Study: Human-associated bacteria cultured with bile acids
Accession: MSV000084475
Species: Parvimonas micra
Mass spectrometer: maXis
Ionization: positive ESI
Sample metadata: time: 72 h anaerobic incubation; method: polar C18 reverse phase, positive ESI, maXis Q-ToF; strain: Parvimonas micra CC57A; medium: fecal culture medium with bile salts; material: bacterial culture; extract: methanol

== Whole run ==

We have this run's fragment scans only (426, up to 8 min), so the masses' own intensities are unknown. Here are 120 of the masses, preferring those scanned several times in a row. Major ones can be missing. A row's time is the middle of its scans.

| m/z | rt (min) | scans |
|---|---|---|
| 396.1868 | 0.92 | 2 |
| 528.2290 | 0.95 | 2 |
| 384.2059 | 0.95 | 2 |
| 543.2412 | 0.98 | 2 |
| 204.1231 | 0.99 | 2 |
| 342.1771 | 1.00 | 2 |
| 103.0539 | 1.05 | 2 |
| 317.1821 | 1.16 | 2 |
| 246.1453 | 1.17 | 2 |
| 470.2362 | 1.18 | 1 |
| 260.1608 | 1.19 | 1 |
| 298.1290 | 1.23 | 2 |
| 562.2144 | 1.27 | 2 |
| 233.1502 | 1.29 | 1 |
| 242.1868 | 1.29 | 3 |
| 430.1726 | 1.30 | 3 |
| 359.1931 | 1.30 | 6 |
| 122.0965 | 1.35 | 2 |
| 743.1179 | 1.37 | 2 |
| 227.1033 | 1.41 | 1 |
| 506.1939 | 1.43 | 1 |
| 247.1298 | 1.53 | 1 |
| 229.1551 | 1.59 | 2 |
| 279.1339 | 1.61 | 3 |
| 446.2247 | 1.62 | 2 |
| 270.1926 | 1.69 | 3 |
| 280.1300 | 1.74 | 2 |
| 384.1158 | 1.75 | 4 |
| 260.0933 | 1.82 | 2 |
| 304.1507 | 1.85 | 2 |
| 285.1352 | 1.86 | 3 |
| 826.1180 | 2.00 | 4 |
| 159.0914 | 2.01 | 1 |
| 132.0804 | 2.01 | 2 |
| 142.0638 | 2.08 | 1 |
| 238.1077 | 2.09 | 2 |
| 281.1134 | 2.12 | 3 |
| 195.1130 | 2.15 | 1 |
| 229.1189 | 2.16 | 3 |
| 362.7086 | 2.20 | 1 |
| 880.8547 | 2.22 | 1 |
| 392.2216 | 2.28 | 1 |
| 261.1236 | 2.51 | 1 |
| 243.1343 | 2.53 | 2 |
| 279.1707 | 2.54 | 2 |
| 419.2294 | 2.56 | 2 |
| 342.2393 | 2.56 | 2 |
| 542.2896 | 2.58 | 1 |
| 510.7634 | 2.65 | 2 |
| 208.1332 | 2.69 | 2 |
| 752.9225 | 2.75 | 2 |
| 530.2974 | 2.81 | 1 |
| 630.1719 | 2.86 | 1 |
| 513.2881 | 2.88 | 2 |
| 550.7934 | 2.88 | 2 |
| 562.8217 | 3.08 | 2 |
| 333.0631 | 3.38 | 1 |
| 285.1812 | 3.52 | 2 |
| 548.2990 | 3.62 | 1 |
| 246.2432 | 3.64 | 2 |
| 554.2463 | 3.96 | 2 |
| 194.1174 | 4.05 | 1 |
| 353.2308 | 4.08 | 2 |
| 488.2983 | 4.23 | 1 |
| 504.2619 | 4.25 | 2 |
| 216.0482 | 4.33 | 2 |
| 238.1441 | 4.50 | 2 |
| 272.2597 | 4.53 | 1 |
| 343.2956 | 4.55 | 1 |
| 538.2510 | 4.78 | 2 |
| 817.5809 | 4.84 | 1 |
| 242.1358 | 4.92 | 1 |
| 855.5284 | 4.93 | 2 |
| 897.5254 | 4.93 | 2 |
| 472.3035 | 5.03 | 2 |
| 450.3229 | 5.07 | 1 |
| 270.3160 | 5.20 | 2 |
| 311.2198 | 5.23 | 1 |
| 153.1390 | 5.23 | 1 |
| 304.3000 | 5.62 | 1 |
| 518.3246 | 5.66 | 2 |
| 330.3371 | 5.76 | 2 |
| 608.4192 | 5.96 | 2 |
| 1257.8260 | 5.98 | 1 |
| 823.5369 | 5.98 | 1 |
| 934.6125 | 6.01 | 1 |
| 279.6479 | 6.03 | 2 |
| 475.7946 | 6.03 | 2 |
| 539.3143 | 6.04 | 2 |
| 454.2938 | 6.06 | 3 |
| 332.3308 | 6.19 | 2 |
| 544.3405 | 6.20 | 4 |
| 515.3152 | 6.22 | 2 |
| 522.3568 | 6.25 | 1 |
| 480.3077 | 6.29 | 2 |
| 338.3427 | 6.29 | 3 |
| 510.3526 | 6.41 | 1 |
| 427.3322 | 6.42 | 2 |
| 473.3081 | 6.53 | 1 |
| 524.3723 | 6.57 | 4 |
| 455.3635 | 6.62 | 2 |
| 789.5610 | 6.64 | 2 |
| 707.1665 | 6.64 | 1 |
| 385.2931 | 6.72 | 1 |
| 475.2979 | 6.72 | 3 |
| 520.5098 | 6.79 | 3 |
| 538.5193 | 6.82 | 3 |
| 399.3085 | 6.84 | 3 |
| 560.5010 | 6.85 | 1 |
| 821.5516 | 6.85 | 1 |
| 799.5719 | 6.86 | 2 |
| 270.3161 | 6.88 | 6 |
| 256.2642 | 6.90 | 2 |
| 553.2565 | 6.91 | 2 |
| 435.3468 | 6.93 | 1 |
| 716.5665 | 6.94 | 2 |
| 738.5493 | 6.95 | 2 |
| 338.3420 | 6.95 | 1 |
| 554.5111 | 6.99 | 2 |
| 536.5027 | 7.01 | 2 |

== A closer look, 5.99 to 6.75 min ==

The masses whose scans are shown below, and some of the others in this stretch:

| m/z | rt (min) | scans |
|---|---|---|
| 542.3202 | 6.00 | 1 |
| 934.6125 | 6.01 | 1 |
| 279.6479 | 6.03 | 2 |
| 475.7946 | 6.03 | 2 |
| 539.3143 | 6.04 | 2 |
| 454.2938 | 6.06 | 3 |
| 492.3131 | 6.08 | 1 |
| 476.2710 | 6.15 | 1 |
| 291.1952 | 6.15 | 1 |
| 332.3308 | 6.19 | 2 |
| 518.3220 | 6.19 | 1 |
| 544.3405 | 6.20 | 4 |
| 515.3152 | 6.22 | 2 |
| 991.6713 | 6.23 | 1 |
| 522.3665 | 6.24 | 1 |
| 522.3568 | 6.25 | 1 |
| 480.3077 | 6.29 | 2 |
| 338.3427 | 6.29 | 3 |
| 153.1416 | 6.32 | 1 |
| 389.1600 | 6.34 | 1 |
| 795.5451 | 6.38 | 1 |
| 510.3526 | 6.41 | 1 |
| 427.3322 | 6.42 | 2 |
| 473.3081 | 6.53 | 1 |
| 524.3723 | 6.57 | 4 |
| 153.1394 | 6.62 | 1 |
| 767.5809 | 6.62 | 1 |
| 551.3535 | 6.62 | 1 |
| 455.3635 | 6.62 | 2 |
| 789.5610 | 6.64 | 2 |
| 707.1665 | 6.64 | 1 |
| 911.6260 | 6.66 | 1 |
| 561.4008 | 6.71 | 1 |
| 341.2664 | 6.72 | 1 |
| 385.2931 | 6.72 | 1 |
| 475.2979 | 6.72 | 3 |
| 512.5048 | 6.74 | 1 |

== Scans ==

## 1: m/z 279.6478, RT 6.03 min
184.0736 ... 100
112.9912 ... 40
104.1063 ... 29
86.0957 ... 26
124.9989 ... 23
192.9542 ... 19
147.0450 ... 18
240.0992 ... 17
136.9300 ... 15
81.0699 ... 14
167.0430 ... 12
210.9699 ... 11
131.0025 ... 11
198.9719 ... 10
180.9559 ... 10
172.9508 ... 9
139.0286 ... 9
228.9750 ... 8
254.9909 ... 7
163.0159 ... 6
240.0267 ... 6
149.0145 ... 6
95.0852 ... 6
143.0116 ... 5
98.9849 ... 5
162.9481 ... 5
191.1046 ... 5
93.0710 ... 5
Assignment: No confident match or formula.

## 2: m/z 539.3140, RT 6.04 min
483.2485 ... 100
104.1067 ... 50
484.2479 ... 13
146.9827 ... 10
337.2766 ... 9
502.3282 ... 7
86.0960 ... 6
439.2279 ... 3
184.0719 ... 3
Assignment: Low-mass fragments fit 104.1067 C5H14NO+, 86.0960 C5H12N+.

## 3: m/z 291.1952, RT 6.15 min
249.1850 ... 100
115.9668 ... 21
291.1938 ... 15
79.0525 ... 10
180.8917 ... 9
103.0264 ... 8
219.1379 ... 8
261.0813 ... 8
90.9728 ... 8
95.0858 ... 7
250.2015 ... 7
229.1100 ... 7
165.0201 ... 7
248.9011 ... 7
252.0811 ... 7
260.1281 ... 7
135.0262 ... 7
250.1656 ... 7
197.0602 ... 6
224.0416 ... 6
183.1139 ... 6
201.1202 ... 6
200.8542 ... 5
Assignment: Mass differences fit C2H2O to 249.1850. Fragments: 249.1850 C16H25O2+, 219.1379 C14H19O2+, 95.0858 C7H11+. Ion formula probably C18H27O3+. Estimated probability 0.76.

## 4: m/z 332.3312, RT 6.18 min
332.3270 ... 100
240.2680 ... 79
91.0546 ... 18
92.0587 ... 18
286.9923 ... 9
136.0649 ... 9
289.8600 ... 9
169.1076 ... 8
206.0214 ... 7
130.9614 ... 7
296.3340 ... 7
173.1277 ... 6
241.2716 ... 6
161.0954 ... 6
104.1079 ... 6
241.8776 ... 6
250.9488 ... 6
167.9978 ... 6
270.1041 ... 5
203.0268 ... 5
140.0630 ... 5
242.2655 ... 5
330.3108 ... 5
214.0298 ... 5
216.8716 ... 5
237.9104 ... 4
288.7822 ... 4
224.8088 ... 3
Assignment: Low-mass fragments fit 91.0546 C7H7+. Ranked ion formulas (unconfirmed): C23H42N+, score 0.09.

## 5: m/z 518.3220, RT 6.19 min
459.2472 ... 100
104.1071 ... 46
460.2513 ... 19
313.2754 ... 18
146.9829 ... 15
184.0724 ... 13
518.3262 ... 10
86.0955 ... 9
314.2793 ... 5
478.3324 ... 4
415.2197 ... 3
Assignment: Tentative: LPC 16:0 (C24H50NO7P, [M+Na]+). Belongs to lysophosphatidylcholine.

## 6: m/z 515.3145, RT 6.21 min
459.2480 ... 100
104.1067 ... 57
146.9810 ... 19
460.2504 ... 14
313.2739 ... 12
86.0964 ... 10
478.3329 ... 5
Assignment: Low-mass fragments fit 104.1067 C5H14NO+, 86.0964 C5H12N+.

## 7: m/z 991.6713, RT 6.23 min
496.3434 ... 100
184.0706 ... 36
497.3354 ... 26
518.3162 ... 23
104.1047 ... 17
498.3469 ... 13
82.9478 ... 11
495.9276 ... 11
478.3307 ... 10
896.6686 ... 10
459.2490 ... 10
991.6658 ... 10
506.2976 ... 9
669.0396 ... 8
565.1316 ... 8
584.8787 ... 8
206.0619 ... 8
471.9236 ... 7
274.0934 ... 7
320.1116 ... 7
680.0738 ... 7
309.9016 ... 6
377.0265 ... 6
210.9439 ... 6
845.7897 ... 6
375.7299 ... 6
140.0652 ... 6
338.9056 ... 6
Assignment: Comes out with scan 5, and together they fit one molecule, C24H50NO7P, as [M+Na]+ there and [2M+H]+ here. So this ion is probably C48H101N2O14P2+.

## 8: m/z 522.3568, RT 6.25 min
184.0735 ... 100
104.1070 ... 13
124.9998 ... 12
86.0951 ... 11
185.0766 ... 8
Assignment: Fragments are those of a lysophosphatidylcholine. Mass fits LPC 18:1, C26H52NO7P, as [M+H]+.

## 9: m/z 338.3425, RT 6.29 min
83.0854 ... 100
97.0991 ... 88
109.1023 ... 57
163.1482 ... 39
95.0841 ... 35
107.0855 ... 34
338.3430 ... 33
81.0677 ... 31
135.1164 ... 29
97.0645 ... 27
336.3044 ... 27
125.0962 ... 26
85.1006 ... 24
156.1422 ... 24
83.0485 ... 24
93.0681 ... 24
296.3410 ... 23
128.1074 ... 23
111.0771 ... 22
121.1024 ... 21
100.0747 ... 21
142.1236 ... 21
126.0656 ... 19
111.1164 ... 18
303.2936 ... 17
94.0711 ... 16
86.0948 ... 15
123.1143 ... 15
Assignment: Assigned product ions: 163.1482 C12H19+, 107.0855 C8H11+, 83.0854 C6H11+. Composition C22H44NO+; not identified further.

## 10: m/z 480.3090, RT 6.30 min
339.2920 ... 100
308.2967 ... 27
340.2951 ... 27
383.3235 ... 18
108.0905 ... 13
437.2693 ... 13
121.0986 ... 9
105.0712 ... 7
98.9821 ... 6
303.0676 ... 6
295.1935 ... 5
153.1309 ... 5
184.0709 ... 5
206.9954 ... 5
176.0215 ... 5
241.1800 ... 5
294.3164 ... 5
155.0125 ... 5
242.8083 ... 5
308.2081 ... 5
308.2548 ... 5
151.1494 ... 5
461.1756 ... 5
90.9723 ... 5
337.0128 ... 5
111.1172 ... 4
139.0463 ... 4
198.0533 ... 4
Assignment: Composition C23H47NO7P+; not identified further.

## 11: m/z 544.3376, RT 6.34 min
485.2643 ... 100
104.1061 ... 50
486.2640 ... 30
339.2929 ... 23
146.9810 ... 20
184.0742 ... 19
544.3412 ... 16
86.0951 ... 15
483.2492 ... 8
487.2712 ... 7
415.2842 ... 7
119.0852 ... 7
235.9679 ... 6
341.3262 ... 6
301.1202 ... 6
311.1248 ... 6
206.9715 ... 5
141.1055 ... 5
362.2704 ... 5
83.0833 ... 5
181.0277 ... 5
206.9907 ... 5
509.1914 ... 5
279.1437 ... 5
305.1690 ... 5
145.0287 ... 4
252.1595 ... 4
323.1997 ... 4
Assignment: Elutes with scan 8, and the two masses fit one molecule, C26H52NO7P, as [M+H]+ there and [M+Na]+ here. The ion is then C26H52NNaO7P+.

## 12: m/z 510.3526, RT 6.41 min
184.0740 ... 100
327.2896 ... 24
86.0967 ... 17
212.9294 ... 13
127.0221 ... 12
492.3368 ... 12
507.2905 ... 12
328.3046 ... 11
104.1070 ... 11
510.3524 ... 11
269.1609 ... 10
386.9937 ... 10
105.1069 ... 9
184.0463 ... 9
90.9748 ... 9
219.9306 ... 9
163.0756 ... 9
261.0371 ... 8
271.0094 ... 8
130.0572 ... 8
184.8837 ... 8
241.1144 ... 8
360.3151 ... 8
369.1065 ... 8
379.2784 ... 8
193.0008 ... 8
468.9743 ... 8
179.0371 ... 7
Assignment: Low-mass fragments fit 104.1070 C5H14NO+, 86.0967 C5H12N+.

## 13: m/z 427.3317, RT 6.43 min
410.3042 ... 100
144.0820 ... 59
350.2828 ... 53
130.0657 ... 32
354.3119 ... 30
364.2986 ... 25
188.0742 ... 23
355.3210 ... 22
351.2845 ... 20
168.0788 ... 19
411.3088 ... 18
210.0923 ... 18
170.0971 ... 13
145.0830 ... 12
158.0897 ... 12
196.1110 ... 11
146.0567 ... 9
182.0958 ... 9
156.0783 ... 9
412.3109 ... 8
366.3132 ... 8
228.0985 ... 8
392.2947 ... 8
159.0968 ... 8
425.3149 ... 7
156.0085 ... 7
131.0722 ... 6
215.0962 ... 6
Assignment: Mass differences fit NH3 to 410.3042. Ion formula probably C27H43N2O2+. A better scan would help confirm this. Estimated probability 0.83.

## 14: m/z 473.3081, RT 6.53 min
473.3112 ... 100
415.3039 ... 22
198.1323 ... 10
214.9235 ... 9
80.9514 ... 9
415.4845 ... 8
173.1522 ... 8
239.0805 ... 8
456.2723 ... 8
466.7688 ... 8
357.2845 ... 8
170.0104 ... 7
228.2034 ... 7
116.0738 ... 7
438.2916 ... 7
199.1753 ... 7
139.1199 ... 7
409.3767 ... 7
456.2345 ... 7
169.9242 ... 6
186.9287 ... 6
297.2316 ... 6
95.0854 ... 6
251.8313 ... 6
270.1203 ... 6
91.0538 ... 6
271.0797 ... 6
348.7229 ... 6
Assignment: Low-mass fragments fit 95.0854 C7H11+, 91.0538 C7H7+.

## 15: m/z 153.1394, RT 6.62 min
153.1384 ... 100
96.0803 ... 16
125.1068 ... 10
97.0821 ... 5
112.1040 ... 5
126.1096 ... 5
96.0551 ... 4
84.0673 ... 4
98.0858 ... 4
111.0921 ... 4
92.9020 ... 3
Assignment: Mass differences fit C2H4 to 125.1068, C3H6 to 111.0921. Ion formula probably C9H17N2+. A better scan would help confirm this. Estimated probability 0.82.

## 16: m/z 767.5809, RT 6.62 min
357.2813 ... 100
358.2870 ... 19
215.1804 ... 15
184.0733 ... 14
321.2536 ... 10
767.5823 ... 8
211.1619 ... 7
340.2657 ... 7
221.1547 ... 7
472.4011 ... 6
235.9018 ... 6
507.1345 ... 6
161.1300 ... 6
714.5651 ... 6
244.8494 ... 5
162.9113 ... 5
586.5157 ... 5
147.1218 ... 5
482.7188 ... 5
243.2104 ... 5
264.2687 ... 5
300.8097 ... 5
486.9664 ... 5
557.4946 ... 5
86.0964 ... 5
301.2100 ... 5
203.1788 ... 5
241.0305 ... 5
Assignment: Fragments: 557.4946 C37H65O3+, 243.2104 C18H27+, 203.1788 C15H23+. Ion formula probably C48H79O7+.

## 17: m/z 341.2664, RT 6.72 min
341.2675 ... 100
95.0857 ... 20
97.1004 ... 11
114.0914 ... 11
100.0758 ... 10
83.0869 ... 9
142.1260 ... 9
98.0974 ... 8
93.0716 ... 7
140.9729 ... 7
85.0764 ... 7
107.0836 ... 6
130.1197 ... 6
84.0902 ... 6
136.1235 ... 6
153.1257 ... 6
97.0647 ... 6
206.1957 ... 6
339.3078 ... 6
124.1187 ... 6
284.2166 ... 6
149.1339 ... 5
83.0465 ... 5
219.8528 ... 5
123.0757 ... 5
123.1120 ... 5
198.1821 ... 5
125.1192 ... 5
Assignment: Low-mass fragments fit 114.0914 C6H12NO+, 100.0758 C5H10NO+, 97.0647 C6H9O+, 95.0857 C7H11+, 85.0764 C4H9N2+.

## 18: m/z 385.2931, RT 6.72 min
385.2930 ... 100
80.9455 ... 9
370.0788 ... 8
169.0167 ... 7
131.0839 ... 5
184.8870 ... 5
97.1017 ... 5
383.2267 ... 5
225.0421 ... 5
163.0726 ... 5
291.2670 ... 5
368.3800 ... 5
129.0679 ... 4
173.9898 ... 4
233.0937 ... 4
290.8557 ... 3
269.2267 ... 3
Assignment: Reads as siloxane background ion. A better scan would help confirm this. Estimated probability 0.93.

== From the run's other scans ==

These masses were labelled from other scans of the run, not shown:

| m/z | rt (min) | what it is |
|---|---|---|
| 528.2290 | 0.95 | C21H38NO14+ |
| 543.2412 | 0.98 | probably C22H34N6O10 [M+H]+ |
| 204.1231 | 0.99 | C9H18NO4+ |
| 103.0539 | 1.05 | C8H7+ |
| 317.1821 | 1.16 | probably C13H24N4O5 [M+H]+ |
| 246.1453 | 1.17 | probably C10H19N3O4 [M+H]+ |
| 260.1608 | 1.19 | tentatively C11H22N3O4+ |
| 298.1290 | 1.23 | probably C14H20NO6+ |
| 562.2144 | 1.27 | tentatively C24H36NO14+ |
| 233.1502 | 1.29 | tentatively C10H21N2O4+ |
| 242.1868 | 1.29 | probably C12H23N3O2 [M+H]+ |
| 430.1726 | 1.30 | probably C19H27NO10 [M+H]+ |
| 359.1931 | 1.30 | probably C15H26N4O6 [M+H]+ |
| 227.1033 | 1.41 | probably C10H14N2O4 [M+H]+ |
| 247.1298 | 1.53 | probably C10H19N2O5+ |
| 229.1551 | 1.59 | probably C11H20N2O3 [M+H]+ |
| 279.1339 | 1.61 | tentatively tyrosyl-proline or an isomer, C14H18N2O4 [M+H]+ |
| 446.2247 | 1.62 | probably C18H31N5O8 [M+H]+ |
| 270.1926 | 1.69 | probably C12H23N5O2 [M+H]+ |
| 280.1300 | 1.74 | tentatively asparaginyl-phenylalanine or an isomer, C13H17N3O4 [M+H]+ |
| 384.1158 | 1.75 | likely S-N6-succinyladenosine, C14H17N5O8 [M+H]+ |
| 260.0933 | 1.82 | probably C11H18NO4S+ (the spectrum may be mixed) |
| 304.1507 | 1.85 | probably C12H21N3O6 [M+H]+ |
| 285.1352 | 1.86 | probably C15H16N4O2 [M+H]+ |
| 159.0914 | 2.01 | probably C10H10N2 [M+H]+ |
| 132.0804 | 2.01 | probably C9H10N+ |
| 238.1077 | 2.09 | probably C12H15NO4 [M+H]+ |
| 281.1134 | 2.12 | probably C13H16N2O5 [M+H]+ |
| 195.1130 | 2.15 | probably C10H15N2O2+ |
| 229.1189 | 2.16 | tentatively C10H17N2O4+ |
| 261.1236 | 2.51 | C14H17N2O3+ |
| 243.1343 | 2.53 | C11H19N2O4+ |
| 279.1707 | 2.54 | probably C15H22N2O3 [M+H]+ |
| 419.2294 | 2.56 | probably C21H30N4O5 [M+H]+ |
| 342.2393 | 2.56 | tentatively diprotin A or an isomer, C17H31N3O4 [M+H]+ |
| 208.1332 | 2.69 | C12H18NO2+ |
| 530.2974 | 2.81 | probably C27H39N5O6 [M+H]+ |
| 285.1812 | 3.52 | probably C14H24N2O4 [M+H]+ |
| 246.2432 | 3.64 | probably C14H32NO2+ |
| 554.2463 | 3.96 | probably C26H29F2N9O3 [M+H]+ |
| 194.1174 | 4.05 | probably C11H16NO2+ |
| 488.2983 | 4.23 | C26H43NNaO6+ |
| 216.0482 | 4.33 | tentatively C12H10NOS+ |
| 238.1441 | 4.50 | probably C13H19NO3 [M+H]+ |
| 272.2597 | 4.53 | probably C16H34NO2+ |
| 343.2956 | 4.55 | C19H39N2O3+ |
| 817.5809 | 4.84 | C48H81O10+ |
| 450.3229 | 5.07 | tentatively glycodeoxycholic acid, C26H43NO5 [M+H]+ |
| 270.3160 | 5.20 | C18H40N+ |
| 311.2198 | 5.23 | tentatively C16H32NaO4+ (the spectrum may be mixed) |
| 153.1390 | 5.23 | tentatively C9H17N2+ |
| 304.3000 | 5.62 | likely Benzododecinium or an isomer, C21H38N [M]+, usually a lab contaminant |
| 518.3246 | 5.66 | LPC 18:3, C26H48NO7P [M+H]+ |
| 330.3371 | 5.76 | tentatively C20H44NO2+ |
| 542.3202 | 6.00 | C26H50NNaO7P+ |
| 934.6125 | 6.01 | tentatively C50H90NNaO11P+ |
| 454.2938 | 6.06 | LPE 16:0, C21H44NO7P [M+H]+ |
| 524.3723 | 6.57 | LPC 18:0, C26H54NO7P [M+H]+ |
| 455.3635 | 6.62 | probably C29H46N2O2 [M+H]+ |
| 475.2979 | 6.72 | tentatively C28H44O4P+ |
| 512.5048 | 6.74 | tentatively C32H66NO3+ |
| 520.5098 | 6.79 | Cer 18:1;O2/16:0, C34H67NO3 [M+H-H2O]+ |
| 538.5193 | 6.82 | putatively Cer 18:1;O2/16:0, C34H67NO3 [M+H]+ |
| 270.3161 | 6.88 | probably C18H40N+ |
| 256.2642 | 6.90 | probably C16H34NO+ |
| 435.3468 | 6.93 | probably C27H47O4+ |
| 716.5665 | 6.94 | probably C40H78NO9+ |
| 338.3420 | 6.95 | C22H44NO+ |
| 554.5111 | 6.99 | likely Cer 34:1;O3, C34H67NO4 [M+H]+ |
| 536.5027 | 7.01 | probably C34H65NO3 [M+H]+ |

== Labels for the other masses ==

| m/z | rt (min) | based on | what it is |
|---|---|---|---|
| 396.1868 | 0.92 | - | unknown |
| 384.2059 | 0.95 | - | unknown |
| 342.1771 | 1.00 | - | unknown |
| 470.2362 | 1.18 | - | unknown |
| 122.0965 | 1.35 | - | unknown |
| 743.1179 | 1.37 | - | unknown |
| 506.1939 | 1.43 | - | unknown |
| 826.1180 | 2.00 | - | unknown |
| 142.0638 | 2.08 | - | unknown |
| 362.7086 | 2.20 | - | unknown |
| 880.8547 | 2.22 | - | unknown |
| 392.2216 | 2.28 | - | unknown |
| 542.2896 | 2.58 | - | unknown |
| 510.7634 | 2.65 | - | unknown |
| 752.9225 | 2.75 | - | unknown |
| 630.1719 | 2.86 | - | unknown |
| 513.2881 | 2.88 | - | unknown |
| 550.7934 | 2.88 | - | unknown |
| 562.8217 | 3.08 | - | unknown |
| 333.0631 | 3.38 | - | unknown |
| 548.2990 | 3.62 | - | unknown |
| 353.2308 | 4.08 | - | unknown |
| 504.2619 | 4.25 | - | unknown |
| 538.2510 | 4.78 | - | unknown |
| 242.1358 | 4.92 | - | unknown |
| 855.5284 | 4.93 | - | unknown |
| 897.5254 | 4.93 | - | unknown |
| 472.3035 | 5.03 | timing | probably [M+Na]+ of the molecule that gives 450.3229 (tentatively glycodeoxycholic acid) |
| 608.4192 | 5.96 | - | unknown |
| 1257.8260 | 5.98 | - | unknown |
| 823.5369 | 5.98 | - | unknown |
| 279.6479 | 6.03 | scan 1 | unknown |
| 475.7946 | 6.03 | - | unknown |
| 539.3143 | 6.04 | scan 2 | unknown |
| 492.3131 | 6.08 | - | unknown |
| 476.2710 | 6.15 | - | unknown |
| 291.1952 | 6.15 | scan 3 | tentatively C18H27O3+ |
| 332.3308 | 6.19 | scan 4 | unknown |
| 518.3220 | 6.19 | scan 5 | tentatively LPC 16:0 or an isomer, C24H50NO7P [M+Na]+ |
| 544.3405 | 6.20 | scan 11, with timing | probably [M+Na]+ of the molecule that gives 522.3568 (LPC 18:1) |
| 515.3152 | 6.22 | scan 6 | unknown |
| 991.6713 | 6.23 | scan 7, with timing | probably [2M+H]+ of the molecule that gives 518.3220 (tentatively LPC 16:0 or an isomer) |
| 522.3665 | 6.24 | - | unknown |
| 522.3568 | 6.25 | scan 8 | LPC 18:1, C26H52NO7P [M+H]+ |
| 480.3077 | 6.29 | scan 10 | probably C23H47NO7P+ |
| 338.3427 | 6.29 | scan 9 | probably C22H44NO+ |
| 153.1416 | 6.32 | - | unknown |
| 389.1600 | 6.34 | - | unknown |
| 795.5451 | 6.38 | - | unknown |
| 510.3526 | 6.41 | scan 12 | unknown |
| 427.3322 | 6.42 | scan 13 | tentatively C27H43N2O2+ |
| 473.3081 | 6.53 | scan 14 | unknown |
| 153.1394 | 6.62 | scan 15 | tentatively C9H17N2+ |
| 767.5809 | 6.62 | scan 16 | tentatively C48H79O7+ |
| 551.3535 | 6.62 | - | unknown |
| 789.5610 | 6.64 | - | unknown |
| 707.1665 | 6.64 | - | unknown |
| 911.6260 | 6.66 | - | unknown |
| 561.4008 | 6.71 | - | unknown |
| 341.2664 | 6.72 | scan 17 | unknown |
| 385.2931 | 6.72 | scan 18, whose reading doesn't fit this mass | unknown |
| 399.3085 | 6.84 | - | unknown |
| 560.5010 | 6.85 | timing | probably [M+Na]+ of the molecule that gives 538.5193 (putatively Cer 18:1;O2/16:0) |
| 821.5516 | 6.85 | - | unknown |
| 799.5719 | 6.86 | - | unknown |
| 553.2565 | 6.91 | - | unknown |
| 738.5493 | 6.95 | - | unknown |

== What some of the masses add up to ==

- At 5.07 min, 2 masses probably come from one molecule, tentatively glycodeoxycholic acid (C26H43NO5): 450.3229 [M+H]+ and 472.3035 [M+Na]+.
- At 6.19 min, 2 masses probably come from one molecule, tentatively LPC 16:0 or an isomer (C24H50NO7P): 518.3220 [M+Na]+ and 991.6713 [2M+H]+.
- At 6.25 min, 2 masses probably come from one molecule, LPC 18:1 (C26H52NO7P): 522.3568 [M+H]+ and 544.3405 [M+Na]+.
- At 6.82 min, 2 masses probably come from one molecule, putatively Cer 18:1;O2/16:0 (C34H67NO3): 538.5193 [M+H]+ and 560.5010 [M+Na]+.